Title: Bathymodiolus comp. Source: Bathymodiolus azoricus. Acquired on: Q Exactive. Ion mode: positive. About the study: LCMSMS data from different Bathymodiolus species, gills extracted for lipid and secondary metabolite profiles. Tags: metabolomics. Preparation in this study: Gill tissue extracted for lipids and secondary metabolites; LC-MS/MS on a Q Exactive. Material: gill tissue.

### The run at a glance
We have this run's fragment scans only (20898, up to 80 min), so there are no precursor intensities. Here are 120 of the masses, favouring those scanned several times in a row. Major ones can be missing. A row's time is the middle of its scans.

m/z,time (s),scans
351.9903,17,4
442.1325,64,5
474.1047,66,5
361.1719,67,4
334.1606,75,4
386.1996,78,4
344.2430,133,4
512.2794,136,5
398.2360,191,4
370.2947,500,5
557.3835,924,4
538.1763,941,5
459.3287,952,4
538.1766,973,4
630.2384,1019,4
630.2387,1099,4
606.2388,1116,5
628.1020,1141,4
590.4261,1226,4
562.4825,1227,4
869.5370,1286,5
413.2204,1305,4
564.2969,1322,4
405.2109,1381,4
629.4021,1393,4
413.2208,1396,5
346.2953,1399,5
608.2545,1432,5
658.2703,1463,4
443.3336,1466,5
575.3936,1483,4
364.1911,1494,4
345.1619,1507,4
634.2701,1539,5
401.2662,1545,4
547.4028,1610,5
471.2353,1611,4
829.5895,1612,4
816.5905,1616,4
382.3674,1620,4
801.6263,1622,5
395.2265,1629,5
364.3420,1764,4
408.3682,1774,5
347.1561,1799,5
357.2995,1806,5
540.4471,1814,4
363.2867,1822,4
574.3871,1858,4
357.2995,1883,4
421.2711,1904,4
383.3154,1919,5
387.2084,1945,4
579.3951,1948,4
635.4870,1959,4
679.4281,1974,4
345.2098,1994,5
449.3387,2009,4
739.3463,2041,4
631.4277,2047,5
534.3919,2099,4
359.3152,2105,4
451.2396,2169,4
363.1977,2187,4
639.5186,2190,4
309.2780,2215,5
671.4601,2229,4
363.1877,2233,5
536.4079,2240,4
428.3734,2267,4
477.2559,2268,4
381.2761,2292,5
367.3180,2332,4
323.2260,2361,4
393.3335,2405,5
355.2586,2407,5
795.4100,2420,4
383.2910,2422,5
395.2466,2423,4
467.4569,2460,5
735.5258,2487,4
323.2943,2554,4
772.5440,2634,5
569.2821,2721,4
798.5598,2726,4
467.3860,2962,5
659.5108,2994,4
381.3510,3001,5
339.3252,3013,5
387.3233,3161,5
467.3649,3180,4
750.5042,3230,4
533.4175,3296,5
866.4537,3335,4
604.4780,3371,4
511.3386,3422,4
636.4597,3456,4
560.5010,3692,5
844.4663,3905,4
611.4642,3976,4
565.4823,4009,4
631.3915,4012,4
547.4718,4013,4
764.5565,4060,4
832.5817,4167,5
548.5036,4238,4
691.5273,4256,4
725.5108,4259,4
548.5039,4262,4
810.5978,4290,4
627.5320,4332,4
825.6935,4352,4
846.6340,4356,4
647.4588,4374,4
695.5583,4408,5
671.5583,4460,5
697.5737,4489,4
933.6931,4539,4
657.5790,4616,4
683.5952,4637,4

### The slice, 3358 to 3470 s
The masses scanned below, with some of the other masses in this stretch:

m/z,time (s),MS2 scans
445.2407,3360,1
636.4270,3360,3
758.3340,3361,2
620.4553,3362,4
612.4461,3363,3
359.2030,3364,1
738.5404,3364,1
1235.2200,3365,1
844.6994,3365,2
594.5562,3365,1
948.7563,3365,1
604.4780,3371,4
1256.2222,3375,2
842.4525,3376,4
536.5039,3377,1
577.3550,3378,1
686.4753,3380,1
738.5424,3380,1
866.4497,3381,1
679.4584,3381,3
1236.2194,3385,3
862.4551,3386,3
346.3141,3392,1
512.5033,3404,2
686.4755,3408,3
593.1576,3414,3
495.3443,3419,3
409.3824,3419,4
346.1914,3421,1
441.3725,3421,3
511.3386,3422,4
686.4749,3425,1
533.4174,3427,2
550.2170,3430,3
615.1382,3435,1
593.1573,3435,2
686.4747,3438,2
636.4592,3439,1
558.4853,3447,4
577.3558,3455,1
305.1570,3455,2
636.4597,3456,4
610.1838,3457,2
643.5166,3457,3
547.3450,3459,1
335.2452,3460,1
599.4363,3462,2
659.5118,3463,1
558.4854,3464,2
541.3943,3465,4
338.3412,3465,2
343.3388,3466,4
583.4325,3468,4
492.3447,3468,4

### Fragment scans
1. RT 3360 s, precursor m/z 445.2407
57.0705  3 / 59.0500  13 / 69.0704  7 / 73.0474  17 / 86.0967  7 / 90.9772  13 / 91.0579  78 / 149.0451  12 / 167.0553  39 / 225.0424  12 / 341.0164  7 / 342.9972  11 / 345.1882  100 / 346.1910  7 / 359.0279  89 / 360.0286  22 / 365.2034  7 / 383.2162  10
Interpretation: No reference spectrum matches. No formula scored well. By mass alone: 149.0451 C5H9O5+, 86.0967 C5H12N+, 69.0704 C5H9+, 59.0500 C3H7O+.

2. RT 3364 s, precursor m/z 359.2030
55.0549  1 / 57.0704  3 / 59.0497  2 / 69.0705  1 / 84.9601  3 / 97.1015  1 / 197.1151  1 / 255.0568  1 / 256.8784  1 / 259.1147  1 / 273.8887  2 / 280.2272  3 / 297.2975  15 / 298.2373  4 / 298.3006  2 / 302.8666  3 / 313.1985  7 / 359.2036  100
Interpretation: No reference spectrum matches. No formula scored well. Precursor loses CH2O2 to 313.1985. By mass alone: 97.1015 C7H13+, 69.0705 C5H9+, 59.0497 C3H7O+, 57.0704 C4H9+, 55.0549 C4H7+.

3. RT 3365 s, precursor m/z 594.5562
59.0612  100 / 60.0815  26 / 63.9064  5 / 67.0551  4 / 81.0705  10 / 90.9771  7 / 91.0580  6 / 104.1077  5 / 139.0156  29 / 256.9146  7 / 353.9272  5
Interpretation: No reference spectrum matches. Formula candidates: C36H72N3O3+ 0.29. By mass alone: 81.0705 C6H9+, 60.0815 C3H10N+, 59.0612 C2H7N2+.

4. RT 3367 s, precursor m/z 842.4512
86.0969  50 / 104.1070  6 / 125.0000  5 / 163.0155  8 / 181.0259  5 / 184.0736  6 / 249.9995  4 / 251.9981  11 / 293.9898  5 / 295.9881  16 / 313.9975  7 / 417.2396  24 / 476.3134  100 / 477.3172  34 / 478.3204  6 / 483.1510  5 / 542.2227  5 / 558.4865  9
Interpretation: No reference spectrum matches. No formula scored well. By mass alone: 104.1070 C5H14NO+, 86.0969 C5H12N+.

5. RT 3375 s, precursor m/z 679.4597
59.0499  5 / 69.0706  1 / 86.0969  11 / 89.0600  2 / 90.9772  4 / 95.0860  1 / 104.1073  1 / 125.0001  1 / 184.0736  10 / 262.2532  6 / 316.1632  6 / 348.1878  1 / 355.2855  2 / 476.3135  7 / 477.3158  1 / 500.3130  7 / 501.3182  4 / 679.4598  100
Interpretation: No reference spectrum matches. No formula scored well. By mass alone: 104.1073 C5H14NO+, 95.0860 C7H11+, 89.0600 C4H9O2+, 86.0969 C5H12N+, 69.0706 C5H9+, 59.0499 C3H7O+. Commonly read as 89.0600 (polyethylene glycol unit), though other structures fit.

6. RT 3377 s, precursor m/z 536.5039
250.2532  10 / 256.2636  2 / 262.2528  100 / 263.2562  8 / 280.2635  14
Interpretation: A weak lead: Cer 34:2;O2, C34H65NO3, [M+H]+. Confidence 0.54.
Fragment ions: 250.2532 = C17H32N+ | 262.2528 = C18H32N+ | 280.2635 = C18H34NO+

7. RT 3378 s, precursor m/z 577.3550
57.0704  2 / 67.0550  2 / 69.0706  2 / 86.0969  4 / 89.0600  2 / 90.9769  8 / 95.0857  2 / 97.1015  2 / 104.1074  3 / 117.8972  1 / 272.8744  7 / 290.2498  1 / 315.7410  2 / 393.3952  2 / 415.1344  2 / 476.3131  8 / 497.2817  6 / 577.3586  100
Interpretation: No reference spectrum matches. No formula scored well. By mass alone: 104.1074 C5H14NO+, 97.1015 C7H13+, 95.0857 C7H11+, 89.0600 C4H9O2+, 86.0969 C5H12N+, 69.0706 C5H9+, 67.0550 C5H7+, 57.0704 C4H9+. Commonly read as 104.1074 (choline), 89.0600 (polyethylene glycol unit), 86.0969 (leucine or isoleucine immonium), though other structures fit.

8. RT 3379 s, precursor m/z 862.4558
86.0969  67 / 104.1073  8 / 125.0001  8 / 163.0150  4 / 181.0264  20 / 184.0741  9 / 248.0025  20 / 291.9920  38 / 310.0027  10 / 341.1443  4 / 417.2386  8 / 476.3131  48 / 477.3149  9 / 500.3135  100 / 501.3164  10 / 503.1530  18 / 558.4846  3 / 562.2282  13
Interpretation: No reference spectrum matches. No formula scored well. By mass alone: 104.1073 C5H14NO+, 86.0969 C5H12N+.

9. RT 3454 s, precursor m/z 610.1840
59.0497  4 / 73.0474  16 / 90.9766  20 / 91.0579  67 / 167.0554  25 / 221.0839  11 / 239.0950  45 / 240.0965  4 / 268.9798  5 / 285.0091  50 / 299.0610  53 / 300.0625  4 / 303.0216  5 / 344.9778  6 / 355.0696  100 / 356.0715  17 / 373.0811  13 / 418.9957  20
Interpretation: Reads as siloxane background ion. Confidence 0.95.

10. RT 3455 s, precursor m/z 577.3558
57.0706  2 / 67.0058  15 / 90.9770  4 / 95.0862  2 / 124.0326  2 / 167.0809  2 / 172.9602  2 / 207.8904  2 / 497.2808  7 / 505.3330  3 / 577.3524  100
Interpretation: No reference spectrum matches. No formula scored well. By mass alone: 95.0862 C7H11+, 57.0706 C4H9+.

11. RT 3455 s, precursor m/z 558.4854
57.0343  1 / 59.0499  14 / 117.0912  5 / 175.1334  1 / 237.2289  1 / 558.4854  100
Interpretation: Likely the lipid Cer 34:2;O2 (C34H65NO3, [M+Na]+). This ion alone may not settle the call. Confidence 0.83.
Fragment ions: 57.0343 = C3H5O+ | 59.0499 = C3H7O+ | 117.0912 = C6H13O2+ | 175.1334 = C9H19O3+ | 558.4854 = precursor

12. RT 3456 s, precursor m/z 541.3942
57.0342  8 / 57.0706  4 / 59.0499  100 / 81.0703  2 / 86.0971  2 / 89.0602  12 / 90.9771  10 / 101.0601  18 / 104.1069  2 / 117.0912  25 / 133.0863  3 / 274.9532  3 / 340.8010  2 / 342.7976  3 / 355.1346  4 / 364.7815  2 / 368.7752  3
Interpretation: Likely PPG (9), CC(O)COC(C)COC(C)COC(C)COC(C)COC(C)COC(C)COC(C)COC(C)CO or a close isomer (C27H56O10, [M+H]+). Confidence 0.80. Class: Organooxygen compounds.
Fragment ions: 57.0342 = C3H5O+ | 59.0499 = C3H7O+ | 89.0602 = C4H9O2+ | 101.0601 = C5H9O2+ | 117.0912 = C6H13O2+
Possible structures for C27H56O10 [M+H]+ (probability): PPG (9), CC(O)COC(C)COC(C)COC(C)COC(C)COC(C)COC(C)COC(C)COC(C)CO (0.36) | not listed (0.64)

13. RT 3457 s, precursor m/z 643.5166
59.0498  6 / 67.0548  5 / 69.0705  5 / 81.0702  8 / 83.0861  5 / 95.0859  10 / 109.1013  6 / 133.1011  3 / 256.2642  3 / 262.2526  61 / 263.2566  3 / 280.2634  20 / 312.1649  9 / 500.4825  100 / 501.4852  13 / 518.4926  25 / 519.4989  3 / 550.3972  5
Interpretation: Tentatively CCCCCCCCCC=CCCC=CC(O)C(COP(=O)(O)CCN)NC(=O)CCCCCCCCCCCCCCC or a related isomer (C36H71N2O5P, [M+H]+). Confidence 0.52. Class: Sphingolipids.
Fragment ions: 59.0498 = C3H7O+ | 67.0548 = C5H7+ | 69.0705 = C5H9+ | 81.0702 = C6H9+ | 83.0861 = C6H11+ | 95.0859 = C7H11+ | 109.1013 = C8H13+ | 262.2526 = C18H32N+ | 280.2634 = C18H34NO+ | 500.4825 = C34H62NO+ | 518.4926 = C34H64NO2+
Possible structures for C36H71N2O5P [M+H]+ (probability): CCCCCCCCCC=CCCC=CC(O)C(COP(=O)(O)CCN)NC(=O)CCCCCCCCCCCCCCC (0.28) | not listed (0.72)

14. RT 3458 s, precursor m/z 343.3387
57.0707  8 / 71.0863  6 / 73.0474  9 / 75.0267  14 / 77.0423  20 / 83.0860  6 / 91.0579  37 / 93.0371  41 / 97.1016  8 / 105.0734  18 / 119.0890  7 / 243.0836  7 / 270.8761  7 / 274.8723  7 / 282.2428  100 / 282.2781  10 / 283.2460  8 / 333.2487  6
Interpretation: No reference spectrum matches. No formula scored well. By mass alone: 97.1016 C7H13+, 83.0860 C6H11+, 71.0863 C5H11+.

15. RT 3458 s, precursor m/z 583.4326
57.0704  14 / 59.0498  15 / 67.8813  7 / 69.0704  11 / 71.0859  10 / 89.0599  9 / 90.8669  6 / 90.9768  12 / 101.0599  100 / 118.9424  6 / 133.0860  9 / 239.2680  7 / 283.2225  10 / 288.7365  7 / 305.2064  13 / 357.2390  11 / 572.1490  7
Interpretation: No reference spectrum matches. Formula candidates: C32H59N2O7+ 0.09. By mass alone: 133.0860 C6H13O3+, 101.0599 C5H9O2+, 89.0599 C4H9O2+, 71.0859 C5H11+, 69.0704 C5H9+, 59.0498 C3H7O+, 57.0704 C4H9+.

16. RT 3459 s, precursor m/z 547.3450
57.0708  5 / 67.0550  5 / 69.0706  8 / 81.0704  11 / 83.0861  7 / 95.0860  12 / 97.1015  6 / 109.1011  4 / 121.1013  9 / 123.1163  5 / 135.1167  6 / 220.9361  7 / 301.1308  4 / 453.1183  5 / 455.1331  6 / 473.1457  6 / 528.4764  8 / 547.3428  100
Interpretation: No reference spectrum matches. No formula scored well. By mass alone: 135.1167 C10H15+, 121.1013 C9H13+, 109.1011 C8H13+, 97.1015 C7H13+, 95.0860 C7H11+, 83.0861 C6H11+, 81.0704 C6H9+, 69.0706 C5H9+, 67.0550 C5H7+.

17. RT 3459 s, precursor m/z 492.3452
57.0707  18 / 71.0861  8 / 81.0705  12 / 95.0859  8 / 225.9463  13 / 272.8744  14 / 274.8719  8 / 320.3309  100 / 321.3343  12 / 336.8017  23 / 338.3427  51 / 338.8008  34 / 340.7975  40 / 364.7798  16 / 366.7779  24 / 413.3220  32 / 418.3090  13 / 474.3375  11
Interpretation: Likely the lipid LPE O-20:2 (C25H50NO6P, [M+H]+).

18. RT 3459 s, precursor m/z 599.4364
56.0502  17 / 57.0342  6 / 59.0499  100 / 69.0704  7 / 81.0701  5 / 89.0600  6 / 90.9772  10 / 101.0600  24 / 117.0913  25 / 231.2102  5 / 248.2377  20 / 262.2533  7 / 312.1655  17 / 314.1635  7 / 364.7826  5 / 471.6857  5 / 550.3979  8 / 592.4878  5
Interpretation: Likely formula C30H62O11 ([M+H]+, ion C30H63O11+). Confidence 0.77.
Fragment ions: 57.0342 = C3H5O+ | 59.0499 = C3H7O+ | 69.0704 = C5H9+ | 81.0701 = C6H9+ | 89.0600 = C4H9O2+ | 101.0600 = C5H9O2+ | 117.0913 = C6H13O2+
Possible structures for C30H62O11 [M+H]+ (probability): PPG (10), CC(O)COC(C)COC(C)COC(C)COC(C)COC(C)COC(C)COC(C)COC(C)COC(C)CO (0.20) | not listed (0.80)

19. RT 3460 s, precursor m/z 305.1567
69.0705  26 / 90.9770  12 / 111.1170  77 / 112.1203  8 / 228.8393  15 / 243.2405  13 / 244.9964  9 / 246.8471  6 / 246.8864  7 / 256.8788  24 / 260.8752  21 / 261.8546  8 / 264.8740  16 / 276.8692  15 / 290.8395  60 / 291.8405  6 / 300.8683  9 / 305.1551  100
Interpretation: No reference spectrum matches. No formula scored well. By mass alone: 111.1170 C8H15+, 69.0705 C5H9+.

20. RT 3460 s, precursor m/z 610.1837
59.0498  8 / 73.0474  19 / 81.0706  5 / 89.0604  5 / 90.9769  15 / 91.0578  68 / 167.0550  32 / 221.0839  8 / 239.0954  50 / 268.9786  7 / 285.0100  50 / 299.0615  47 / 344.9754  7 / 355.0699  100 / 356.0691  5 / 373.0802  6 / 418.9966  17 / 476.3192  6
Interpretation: Reads as siloxane background ion. Confidence 0.95.

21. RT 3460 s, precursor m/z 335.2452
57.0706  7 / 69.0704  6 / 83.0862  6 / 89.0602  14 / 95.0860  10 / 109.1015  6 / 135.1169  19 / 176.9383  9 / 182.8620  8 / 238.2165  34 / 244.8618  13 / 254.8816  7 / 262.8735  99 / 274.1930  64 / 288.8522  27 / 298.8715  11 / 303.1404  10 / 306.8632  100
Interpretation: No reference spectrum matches. No formula scored well. By mass alone: 135.1169 C10H15+, 109.1015 C8H13+, 95.0860 C7H11+, 89.0602 C4H9O2+, 83.0862 C6H11+, 69.0704 C5H9+, 57.0706 C4H9+.

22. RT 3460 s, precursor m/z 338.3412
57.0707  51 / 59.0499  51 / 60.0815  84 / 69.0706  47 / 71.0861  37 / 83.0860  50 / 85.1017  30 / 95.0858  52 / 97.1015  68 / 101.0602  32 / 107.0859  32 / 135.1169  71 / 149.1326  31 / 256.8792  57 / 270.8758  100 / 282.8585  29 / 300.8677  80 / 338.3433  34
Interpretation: Composition C22H44NO+; not identified further. Possibly formed in the source. Confidence 0.99.
Fragment ions: 57.0707 = C4H9+ | 59.0499 = C3H7O+ | 60.0815 = C3H10N+ | 69.0706 = C5H9+ | 71.0861 = C5H11+ | 83.0860 = C6H11+ | 85.1017 = C6H13+ | 95.0858 = C7H11+ | 97.1015 = C7H13+ | 107.0859 = C8H11+ | 135.1169 = C10H15+ | 149.1326 = C11H17+ | 338.3433 = precursor

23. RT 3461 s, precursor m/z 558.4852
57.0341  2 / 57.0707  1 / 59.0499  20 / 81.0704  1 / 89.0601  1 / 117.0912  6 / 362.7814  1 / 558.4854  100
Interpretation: Likely the lipid Cer 34:2;O2 (C34H65NO3, [M+Na]+). This ion alone may not settle the call. Confidence 0.82.
Fragment ions: 57.0341 = C3H5O+ | 59.0499 = C3H7O+ | 117.0912 = C6H13O2+ | 558.4854 = precursor

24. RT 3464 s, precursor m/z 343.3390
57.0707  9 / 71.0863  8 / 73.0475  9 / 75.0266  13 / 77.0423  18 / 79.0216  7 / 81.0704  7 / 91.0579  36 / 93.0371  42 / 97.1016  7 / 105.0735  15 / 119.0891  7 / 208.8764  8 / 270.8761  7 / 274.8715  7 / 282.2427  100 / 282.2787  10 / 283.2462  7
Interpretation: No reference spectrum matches. No formula scored well. By mass alone: 97.1016 C7H13+, 81.0704 C6H9+, 71.0863 C5H11+, 57.0707 C4H9+.

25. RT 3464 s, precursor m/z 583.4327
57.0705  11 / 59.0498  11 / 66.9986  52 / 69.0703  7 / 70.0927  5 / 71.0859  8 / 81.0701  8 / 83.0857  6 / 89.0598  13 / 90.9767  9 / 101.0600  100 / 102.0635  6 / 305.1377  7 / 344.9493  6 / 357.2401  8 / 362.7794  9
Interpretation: A weak lead: LPG O-24:0, C30H63O8P, [M+H]+. Confidence 0.53.
Fragment ions: 57.0705 = C4H9+ | 59.0498 = C3H7O+ | 69.0703 = C5H9+ | 71.0859 = C5H11+ | 81.0701 = C6H9+ | 83.0857 = C6H11+ | 101.0600 = C5H9O2+ | 305.1377 = C10H26O8P+ | 357.2401 = C16H38O6P+

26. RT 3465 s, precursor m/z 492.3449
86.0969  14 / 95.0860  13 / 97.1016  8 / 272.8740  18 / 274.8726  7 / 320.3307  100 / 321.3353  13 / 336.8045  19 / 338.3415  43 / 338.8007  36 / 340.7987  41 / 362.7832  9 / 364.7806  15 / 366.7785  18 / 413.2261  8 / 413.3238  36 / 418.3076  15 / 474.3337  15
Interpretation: Likely the lipid LPE O-20:2 (C25H50NO6P, [M+H]+). Confidence 0.83.
Fragment ions: 86.0969 = C5H12N+ | 95.0860 = C7H11+ | 97.1016 = C7H13+ | 320.3307 = C22H42N+ | 338.3415 = C22H44NO+ | 418.3076 = C22H45NO4P+ (C3H6O2 lost) | 474.3337 = C25H49NO5P+ (H2O lost)

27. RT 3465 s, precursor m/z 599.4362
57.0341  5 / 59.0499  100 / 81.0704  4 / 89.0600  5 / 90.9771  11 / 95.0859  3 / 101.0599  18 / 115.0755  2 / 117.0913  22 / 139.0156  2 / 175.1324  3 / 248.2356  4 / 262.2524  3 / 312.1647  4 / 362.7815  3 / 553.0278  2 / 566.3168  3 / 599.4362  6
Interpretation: Tentatively CC(O)COC(C)COC(C)COC(C)COC(C)COCC(C)OCC(C)OCC(C)OCC(C)OCC(C)O or a related isomer (C30H62O11, [M+H]+). Confidence 0.52. Class: Organooxygen compounds.
Fragment ions: 57.0341 = C3H5O+ | 59.0499 = C3H7O+ | 81.0704 = C6H9+ | 89.0600 = C4H9O2+ | 101.0599 = C5H9O2+ | 117.0913 = C6H13O2+ | 599.4362 = precursor

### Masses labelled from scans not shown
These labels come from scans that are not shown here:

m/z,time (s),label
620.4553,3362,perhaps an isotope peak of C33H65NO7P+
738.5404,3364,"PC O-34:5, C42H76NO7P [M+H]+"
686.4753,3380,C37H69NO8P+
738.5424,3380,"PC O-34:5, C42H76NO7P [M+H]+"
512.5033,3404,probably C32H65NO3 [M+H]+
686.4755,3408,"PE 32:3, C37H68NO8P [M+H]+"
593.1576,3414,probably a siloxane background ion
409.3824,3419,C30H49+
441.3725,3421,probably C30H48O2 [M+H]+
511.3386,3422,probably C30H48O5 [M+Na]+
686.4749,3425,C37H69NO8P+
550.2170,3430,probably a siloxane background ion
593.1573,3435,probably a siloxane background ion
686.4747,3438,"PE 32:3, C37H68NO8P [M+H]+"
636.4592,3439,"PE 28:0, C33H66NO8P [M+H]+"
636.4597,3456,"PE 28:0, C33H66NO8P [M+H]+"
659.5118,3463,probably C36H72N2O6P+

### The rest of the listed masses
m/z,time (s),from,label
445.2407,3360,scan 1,unknown
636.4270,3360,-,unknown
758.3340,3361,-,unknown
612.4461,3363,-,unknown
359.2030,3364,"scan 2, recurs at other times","unknown (perhaps background, or a peak's tail)"
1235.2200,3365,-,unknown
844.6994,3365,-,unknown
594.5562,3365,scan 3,unknown
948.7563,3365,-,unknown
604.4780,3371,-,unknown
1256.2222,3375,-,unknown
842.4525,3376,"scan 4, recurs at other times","unknown (perhaps background, or a peak's tail)"
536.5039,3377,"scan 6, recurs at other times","tentatively Cer 34:2;O2, C34H65NO3 [M+H]+ (perhaps background, or a peak's tail)"
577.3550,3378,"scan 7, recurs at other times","unknown (perhaps background, or a peak's tail)"
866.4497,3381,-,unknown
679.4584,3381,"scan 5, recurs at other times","unknown (perhaps background, or a peak's tail)"
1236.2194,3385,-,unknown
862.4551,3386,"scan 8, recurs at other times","unknown (perhaps background, or a peak's tail)"
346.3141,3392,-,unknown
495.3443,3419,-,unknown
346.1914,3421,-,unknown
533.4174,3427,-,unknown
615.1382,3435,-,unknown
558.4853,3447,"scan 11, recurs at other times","likely Cer 34:2;O2, C34H65NO3 [M+Na]+ (perhaps background, or a peak's tail)"
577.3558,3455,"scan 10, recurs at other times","unknown (perhaps background, or a peak's tail)"
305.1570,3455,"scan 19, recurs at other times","unknown (perhaps background, or a peak's tail)"
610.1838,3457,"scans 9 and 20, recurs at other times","probably a siloxane background ion (perhaps background, or a peak's tail)"
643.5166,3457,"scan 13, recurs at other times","tentatively CCCCCCCCCC=CCCC=CC(O)C(COP(=O)(O)CCN)NC(=O)CCCCCCCCCCCCCCC or an isomer, C36H71N2O5P [M+H]+ (perhaps background, or a peak's tail)"
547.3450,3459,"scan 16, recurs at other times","unknown (perhaps background, or a peak's tail)"
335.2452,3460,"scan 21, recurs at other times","unknown (perhaps background, or a peak's tail)"
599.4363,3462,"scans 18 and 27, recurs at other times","tentatively CC(O)COC(C)COC(C)COC(C)COC(C)COCC(C)OCC(C)OCC(C)OCC(C)OCC(C)O or an isomer, C30H62O11 [M+H]+, usually a lab contaminant (perhaps background, or a peak's tail)"
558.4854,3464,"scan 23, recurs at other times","likely Cer 34:2;O2, C34H65NO3 [M+Na]+ (perhaps background, or a peak's tail)"
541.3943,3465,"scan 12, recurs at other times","likely PPG (9) or an isomer, C27H56O10 [M+H]+, usually a lab contaminant (perhaps background, or a peak's tail)"
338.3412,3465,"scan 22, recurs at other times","C22H44NO+ (perhaps background, or a peak's tail)"
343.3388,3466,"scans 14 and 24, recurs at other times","unknown (perhaps background, or a peak's tail)"
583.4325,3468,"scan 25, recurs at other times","tentatively LPG O-24:0, C30H63O8P [M+H]+ (perhaps background, or a peak's tail)"
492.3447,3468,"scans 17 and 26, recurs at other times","likely LPE O-20:2, C25H50NO6P [M+H]+ (perhaps background, or a peak's tail)"